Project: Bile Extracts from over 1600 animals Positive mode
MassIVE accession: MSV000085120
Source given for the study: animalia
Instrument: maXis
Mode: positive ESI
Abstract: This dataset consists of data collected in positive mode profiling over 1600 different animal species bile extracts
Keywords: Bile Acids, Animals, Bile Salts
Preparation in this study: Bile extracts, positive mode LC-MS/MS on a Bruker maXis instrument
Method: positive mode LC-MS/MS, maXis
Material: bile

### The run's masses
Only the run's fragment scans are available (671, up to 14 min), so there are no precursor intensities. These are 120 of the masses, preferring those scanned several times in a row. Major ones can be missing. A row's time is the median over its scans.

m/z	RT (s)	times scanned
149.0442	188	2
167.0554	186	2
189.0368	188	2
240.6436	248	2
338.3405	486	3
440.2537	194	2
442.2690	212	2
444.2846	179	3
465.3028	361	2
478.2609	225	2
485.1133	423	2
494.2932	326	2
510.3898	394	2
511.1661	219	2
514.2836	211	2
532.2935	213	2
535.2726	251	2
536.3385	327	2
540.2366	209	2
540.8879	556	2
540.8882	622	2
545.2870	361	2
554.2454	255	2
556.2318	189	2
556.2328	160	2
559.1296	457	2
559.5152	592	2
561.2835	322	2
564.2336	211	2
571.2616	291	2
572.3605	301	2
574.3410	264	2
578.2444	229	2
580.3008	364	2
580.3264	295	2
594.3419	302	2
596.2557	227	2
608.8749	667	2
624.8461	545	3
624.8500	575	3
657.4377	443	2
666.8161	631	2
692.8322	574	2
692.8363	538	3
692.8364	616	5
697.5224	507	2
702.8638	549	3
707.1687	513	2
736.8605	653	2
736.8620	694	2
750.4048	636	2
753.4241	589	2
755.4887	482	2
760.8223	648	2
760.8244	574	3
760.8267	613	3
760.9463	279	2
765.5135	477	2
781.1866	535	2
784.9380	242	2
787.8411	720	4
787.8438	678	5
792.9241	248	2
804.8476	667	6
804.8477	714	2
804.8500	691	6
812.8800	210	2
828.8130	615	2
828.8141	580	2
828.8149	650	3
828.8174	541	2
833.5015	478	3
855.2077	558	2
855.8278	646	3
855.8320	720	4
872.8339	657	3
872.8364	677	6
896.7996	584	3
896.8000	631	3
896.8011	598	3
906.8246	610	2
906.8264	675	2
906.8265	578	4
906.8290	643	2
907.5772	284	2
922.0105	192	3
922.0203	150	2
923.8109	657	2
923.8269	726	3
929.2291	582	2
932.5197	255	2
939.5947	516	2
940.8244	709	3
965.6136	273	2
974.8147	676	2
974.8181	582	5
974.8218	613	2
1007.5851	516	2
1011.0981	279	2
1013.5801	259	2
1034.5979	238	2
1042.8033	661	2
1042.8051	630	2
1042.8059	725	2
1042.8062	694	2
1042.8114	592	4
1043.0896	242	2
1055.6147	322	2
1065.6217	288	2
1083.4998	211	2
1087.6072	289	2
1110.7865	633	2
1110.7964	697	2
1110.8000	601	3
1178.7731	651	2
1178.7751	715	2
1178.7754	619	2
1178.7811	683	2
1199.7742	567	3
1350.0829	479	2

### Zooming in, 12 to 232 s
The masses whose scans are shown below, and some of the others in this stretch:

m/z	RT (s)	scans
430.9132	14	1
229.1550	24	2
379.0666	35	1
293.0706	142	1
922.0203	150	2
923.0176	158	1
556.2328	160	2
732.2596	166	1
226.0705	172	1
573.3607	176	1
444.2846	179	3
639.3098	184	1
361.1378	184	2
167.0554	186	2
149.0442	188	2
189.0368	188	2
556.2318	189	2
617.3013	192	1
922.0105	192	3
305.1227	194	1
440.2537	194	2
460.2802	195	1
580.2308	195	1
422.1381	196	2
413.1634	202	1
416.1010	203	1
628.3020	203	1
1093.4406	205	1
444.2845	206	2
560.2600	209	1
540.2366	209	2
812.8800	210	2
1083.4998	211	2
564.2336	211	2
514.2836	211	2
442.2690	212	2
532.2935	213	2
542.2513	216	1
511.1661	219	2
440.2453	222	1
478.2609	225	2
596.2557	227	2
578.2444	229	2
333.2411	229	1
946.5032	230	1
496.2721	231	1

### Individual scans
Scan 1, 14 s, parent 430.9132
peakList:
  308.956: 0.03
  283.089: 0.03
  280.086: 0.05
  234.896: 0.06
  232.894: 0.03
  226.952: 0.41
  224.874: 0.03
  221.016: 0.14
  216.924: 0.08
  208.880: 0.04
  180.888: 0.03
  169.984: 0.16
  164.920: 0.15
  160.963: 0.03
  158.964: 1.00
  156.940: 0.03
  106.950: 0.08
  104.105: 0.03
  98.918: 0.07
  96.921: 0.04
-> Likely salt cluster ion. A better scan would help confirm this.

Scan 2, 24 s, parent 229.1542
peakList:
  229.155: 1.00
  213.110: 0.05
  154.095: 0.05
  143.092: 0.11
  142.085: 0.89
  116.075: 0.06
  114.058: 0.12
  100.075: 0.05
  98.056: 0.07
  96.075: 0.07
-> [M+H]+ of C11H20N2O3; best candidate, uncertain: Tmap, CC(C(=O)N1CCCC1C(=O)[O-])[N+](C)(C)C. A better scan would help confirm this.
Ranked candidates for C11H20N2O3 [M+H]+:
Tmap, CC(C(=O)N1CCCC1C(=O)[O-])[N+](C)(C)C (0.67)
none of these (0.33)
Peaks:
100.075 C5H10NO+
142.085 C7H12NO2+
229.155 C11H21N2O3+ (precursor)

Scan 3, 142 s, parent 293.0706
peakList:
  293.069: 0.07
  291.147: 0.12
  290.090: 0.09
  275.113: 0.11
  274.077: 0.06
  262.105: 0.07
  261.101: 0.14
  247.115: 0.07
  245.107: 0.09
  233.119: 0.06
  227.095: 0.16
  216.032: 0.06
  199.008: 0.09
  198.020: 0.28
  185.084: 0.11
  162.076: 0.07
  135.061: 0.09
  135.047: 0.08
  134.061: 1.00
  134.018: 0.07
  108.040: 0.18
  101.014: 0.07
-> [M+H]+ of C12H12N4O3S; best candidate, uncertain: N4-Acetylsulfadiazine, CC(=O)Nc1ccc(S(=O)(=O)Nc2ncccn2)cc1. Class: Benzene and substituted derivatives. A better scan would help confirm this.
Ranked candidates for C12H12N4O3S [M+H]+:
N4-Acetylsulfadiazine, CC(=O)Nc1ccc(S(=O)(=O)Nc2ncccn2)cc1 (0.54)
N-[4-(pyrazin-2-ylsulfamoyl)phenyl]acetamide, CC(=O)Nc1ccc(S(=O)(=O)Nc2cnccn2)cc1 (0.07)
N-[4-(pyridazin-3-ylsulfamoyl)phenyl]acetamide, CC(=O)Nc1ccc(S(=O)(=O)Nc2cccnn2)cc1 (0.05)
none of these (0.34)
Peaks:
134.061 C8H8NO+
293.069 C12H13N4O3S+ (precursor)

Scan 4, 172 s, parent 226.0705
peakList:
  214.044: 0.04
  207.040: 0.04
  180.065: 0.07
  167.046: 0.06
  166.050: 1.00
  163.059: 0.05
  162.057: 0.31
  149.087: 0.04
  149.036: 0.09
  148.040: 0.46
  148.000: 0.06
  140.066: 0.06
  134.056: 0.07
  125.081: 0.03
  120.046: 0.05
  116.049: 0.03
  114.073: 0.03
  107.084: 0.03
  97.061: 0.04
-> Likely formula C10H11NO5 ([M+H]+, ion C10H12NO5+).
Peaks:
166.050 C8H8NO3+
180.065 C9H10NO3+

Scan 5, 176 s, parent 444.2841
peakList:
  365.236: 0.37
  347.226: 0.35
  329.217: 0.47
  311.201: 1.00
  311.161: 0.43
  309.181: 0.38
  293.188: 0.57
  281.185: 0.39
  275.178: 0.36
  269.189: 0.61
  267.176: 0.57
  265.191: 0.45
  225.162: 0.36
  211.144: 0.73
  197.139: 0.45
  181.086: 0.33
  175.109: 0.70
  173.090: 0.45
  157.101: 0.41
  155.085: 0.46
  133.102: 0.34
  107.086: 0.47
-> Small ions: 157.101 C12H13+, 155.085 C12H11+, 133.102 C10H13+, 107.086 C8H11+.

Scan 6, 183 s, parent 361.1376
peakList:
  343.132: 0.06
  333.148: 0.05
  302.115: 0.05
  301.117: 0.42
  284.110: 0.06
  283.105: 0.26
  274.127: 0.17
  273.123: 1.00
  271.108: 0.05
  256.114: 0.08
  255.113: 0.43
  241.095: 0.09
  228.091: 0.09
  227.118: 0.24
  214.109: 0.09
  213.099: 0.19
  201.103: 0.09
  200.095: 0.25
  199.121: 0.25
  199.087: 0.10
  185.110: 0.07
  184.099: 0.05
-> Likely formula C18H20N2O6 ([M+H]+, ion C18H21N2O6+).
Peaks:
199.087 C12H11N2O+
199.121 C13H15N2+
201.103 C12H13N2O+
227.118 C14H15N2O+
241.095 C14H13N2O2+
255.113 C15H15N2O2+
271.108 C15H15N2O3+
273.123 C15H17N2O3+
283.105 C16H15N2O3+
301.117 C16H17N2O4+

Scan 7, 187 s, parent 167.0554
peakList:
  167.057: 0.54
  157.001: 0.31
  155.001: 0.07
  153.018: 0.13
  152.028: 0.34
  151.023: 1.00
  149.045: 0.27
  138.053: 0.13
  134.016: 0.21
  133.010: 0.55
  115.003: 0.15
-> Losses from the precursor: H2O to 149.045.

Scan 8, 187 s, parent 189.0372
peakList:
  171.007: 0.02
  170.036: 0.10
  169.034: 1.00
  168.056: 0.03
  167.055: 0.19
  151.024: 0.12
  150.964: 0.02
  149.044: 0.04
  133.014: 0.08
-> Ion formula probably C5H10NaO6+. Another ion of the same compound would help confirm this. Some main peaks are unassigned, so the spectrum may be mixed.

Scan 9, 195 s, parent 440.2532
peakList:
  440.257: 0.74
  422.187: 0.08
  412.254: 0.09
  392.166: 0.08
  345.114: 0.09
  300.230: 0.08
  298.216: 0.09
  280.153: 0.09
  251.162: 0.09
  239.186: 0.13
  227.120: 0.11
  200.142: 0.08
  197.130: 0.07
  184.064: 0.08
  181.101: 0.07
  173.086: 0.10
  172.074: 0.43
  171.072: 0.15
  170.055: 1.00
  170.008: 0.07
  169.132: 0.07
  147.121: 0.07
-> Small ions: 170.008 C6H4NO5+.

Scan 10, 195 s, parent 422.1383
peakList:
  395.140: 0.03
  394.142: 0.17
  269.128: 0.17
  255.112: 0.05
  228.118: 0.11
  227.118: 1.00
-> Losses from the precursor: CO to 394.142. Ranked ion formulas (unconfirmed): C19H24N3O6S+, score 0.40.

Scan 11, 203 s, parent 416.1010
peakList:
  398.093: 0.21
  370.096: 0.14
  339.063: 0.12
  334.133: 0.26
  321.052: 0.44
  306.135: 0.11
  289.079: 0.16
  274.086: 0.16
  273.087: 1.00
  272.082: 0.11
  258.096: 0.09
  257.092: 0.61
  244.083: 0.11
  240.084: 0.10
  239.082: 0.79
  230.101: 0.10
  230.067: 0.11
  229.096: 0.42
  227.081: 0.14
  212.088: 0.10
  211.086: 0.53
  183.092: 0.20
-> Losses from the precursor: CH2O2 to 370.096.

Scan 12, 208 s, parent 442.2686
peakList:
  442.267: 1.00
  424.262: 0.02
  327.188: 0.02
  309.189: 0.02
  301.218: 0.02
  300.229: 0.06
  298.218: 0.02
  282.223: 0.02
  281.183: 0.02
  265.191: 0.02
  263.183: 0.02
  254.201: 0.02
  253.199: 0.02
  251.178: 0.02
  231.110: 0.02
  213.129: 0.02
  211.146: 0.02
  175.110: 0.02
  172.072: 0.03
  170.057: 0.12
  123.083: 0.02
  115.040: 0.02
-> No confident match or formula.

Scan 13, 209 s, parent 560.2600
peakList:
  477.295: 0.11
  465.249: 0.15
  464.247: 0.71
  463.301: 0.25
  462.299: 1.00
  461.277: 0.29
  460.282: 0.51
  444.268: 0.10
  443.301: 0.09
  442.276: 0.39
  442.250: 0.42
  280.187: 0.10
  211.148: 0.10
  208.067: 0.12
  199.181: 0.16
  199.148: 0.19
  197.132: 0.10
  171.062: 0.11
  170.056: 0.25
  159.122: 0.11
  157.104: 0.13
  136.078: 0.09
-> Unassigned.

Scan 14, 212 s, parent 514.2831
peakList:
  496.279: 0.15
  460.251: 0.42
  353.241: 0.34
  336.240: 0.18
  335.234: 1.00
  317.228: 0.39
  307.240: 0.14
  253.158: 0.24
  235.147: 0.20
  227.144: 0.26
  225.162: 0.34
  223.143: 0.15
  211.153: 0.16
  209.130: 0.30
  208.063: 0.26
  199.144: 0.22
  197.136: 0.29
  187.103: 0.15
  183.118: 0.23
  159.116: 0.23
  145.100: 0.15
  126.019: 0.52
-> [M+H]+ of C26H43NO7S; best candidate, uncertain: 7-oxo-taurodeoxycholate, CC(CCC(=O)NCCS(=O)(=O)O)C1CCC2C3C(=O)CC4CC(O)CCC4(C)C3CC(O)C12C. Class: Steroids and steroid derivatives.
Ranked candidates for C26H43NO7S [M+H]+:
7-oxo-taurodeoxycholate, CC(CCC(=O)NCCS(=O)(=O)O)C1CCC2C3C(=O)CC4CC(O)CCC4(C)C3CC(O)C12C (0.51)
none of these (0.49)
Peaks:
126.019 C5H4NO3+
145.100 C11H13+
159.116 C12H15+
183.118 C11H19S+
197.136 C12H21S+
208.063 C7H14NO4S+
225.162 C17H21+
227.144 C16H19O+
235.147 C18H19+
253.158 C18H21O+
307.240 C23H31+
335.234 C24H31O+
460.251 C26H38NO4S+

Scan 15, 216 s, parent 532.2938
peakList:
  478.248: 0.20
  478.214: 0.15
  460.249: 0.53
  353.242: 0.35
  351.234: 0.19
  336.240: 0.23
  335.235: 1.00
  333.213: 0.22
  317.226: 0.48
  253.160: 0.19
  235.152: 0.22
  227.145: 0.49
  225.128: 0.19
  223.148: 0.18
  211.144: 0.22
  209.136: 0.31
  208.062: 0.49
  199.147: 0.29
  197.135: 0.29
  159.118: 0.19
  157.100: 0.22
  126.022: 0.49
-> Likely formula C26H45NO8S ([M+H]+, ion C26H46NO8S+). Class: Steroids and steroid derivatives.
Ranked candidates for C26H45NO8S [M+H]+:
CC(CCC(=O)NCCS(=O)(=O)O)C1CCC2(O)C3C(O)CC4CC(O)CC(O)C4(C)C3CCC12C (0.04)
CC(CCC(=O)NCCS(=O)(=O)O)C1CCC2C3C(O)C(O)C4CC(O)CCC4(C)C3CC(O)C12C (in silico) (0.03)
CC(CCC(=O)NCCS(=O)(=O)O)C1CCC2C3C(O)CC4CC(O)CC(O)C4(C)C3CC(O)C12C (in silico) (0.03)
none of these (0.90)
Peaks:
126.022 C2H8NO3S+
157.100 C12H13+
159.118 C12H15+
197.135 C12H21S+
199.147 C15H19+
208.062 C7H14NO4S+
223.148 C17H19+
225.128 C16H17O+
227.145 C13H23OS+
253.160 C15H25OS+
317.226 C24H29+
335.235 C24H31O+
460.249 C26H38NO4S+
478.248 C22H40NO8S+

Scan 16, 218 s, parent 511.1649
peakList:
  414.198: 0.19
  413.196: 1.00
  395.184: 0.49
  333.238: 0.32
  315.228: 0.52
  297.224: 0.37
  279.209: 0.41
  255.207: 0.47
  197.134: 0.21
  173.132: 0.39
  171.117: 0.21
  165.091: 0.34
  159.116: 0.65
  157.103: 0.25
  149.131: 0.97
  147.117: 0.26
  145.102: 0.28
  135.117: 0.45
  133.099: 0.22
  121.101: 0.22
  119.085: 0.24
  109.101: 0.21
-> Small ions: 173.132 C13H17+, 171.117 C13H15+, 147.117 C11H15+, 135.117 C10H15+, 121.101 C9H13+, 119.085 C9H11+, 109.101 C8H13+.

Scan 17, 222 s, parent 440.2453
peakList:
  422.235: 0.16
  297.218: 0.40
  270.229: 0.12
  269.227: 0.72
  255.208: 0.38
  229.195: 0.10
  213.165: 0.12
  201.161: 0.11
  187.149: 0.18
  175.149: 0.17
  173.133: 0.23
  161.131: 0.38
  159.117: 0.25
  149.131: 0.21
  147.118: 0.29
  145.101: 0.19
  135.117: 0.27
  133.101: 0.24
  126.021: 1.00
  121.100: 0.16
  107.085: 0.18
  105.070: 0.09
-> Likely formula C23H37NO5S ([M+H]+, ion C23H38NO5S+). Class: Steroids and steroid derivatives.
Ranked candidates:
CC12CCC(O)CC1CCC1C2CCC2(C)C(C(O)C(=O)NCCS(=O)(=O)O)CCC12 as [M+H-H2O]+ (in silico) (0.07)
CC12CCC(O)CC1=CCC1C2CCC2(C)C(CC(=O)NCCS(=O)(=O)O)CCC12 as [M+H]+ (in silico) (0.06)
CC12CCC3C(CCC4CC(CC(=O)NCCS(=O)(=O)O)=CCC43C)C1CCC2O as [M+H]+ (in silico) (0.05)
none of these (0.82)
Peaks:
105.070 C8H9+
107.085 C8H11+
121.100 C9H13+
126.021 C2H8NO3S+
133.101 C10H13+
135.117 C10H15+
145.101 C11H13+
149.131 C11H17+
159.117 C12H15+
161.131 C12H17+
173.133 C13H17+
175.149 C13H19+
229.195 C17H25+
255.208 C19H27+
422.235 C23H36NO4S+

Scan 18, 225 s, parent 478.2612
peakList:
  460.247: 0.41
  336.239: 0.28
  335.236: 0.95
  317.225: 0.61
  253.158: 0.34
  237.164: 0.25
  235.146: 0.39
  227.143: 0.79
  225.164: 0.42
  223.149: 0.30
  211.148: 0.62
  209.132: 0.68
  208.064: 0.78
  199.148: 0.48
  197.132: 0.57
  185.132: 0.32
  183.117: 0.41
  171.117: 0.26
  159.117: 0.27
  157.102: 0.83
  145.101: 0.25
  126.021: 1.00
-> Composition C26H40NO5S+; not identified further. Class: Steroids and steroid derivatives.
Peaks:
126.021 C2H8NO3S+
145.101 C11H13+
157.102 C12H13+
159.117 C12H15+
171.117 C13H15+
183.117 C14H15+
185.132 C14H17+
197.132 C15H17+
199.148 C15H19+
208.064 C7H14NO4S+
209.132 C16H17+
211.148 C16H19+
223.149 C14H23S+
225.164 C17H21+
227.143 C16H19O+
235.146 C18H19+
237.164 C18H21+
253.158 C18H21O+
317.225 C24H29+
335.236 C24H31O+
460.247 C26H38NO4S+

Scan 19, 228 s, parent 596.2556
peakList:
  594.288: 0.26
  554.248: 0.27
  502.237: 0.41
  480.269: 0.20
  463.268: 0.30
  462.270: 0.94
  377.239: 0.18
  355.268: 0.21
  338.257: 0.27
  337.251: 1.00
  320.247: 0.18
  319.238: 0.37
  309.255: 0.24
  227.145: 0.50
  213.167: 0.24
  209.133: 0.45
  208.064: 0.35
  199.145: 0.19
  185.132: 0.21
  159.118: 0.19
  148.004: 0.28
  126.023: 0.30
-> Tentatively 3-Sulfocholyltaurine, CC(CCC(=O)NCCS(=O)(=O)O)C1CCC2C3C(O)CC4CC(OS(=O)(=O)O)CCC4(C)C3CC(O)C12C or a related isomer (C26H45NO10S2, [M+H]+). Class: Steroids and steroid derivatives.
Ranked candidates for C26H45NO10S2 [M+H]+:
3-Sulfocholyltaurine, CC(CCC(=O)NCCS(=O)(=O)O)C1CCC2C3C(O)CC4CC(OS(=O)(=O)O)CCC4(C)C3CC(O)C12C (0.40)
CC(CCC(=O)NCCS(=O)(=O)O)C1CCC2C3C(OS(=O)(=O)O)CC4CC(O)CCC4(C)C3CC(O)C12C (0.13)
CC(CCC(=O)NCCS(=O)(=O)O)C1CCC2C3C(OS(=O)(=O)O)C(O)C4CC(O)CCC4(C)C3CCC12C (0.06)
none of these (0.41)
Peaks:
126.023 C2H8NO3S+
185.132 C14H17+
208.064 C7H14NO4S+
213.167 C13H25S+
227.145 C13H23OS+
309.255 C23H33+
337.251 C24H33O+
355.268 C21H39O2S+
463.268 C23H43O7S+

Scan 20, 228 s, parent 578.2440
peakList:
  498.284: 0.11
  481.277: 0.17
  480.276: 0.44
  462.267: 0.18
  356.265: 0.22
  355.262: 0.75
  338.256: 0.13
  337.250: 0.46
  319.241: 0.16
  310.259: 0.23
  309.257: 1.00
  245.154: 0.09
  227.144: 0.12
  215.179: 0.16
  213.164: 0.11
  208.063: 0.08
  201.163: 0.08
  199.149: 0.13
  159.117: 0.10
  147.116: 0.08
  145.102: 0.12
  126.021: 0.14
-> Likely formula C26H43NO9S2 ([M+H]+, ion C26H44NO9S2+).
Ranked candidates for C26H43NO9S2 [M+H]+:
CC(CCC(=O)NCCS(=O)(=O)O)C1CCC2C3CCC4CC(OS(=O)(=O)O)CCC4(C)C3CC(=O)C12C (in silico) (0.15)
none of these (0.85)
Peaks:
126.021 C2H8NO3S+
145.102 C11H13+
147.116 C11H15+
159.117 C12H15+
199.149 C15H19+
201.163 C15H21+
208.063 C7H14NO4S+
213.164 C16H21+
215.179 C16H23+
227.144 C13H23OS+
245.154 C16H21O2+
309.257 C23H33+
319.241 C24H31+
337.250 C24H33O+
355.262 C24H35O2+
480.276 C26H42NO5S+
498.284 C26H44NO6S+

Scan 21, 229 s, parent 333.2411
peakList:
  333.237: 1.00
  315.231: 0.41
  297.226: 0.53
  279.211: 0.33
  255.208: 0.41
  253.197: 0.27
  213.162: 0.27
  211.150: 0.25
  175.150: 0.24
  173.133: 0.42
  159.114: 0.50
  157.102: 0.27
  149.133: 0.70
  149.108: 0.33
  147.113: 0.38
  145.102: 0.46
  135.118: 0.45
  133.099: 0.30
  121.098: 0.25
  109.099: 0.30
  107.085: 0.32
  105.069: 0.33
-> Losses from the precursor: H2O to 315.231. Small ions: 173.133 C13H17+, 149.133 C11H17+, 135.118 C10H15+, 107.085 C8H11+, 105.069 C8H9+.

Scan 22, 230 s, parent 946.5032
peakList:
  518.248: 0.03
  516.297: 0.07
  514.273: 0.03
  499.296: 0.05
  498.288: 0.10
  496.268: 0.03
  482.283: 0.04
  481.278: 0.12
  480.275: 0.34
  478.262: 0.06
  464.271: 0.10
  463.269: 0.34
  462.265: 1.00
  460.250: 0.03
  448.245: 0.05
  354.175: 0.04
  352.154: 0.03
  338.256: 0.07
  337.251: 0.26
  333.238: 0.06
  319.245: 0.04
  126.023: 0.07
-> Ion formula probably C47H77O19+. The selected precursor is its M+1 isotope peak.

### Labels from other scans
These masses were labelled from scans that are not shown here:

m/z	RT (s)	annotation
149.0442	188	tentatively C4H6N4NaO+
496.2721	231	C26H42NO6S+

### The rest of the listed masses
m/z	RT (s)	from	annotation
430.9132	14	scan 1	probably a salt cluster ion
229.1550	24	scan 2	tentatively Tmap, C11H20N2O3 [M+H]+
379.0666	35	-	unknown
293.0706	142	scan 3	tentatively N4-Acetylsulfadiazine, C12H12N4O3S [M+H]+
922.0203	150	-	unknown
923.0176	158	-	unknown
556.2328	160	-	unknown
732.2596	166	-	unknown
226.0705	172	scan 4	probably C10H11NO5 [M+H]+
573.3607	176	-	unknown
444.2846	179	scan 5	unknown
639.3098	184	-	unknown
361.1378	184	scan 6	probably C18H20N2O6 [M+H]+
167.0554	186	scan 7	unknown
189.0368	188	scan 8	tentatively C5H10NaO6+ (the spectrum may be mixed)
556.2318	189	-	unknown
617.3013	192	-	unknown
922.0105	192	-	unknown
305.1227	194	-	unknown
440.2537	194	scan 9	unknown
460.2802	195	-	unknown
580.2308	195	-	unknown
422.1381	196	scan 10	unknown
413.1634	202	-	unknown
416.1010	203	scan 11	unknown
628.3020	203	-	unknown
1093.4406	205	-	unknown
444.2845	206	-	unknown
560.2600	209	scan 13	unknown
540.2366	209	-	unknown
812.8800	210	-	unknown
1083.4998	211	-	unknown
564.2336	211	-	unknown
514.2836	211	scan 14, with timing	tentatively 7-oxo-taurodeoxycholate, C26H43NO7S [M+H]+, though it may just be [M+H-H2O]+ of the molecule that gives 532.2935 (C26H45NO8S)
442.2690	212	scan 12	unknown
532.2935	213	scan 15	probably C26H45NO8S [M+H]+
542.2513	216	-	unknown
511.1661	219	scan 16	unknown
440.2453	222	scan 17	probably C23H37NO5S [M+H]+
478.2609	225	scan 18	C26H40NO5S+
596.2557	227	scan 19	tentatively 3-Sulfocholyltaurine or an isomer, C26H45NO10S2 [M+H]+
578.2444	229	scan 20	probably C26H43NO9S2 [M+H]+
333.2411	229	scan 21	unknown
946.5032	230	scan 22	perhaps an isotope peak of C47H77O19+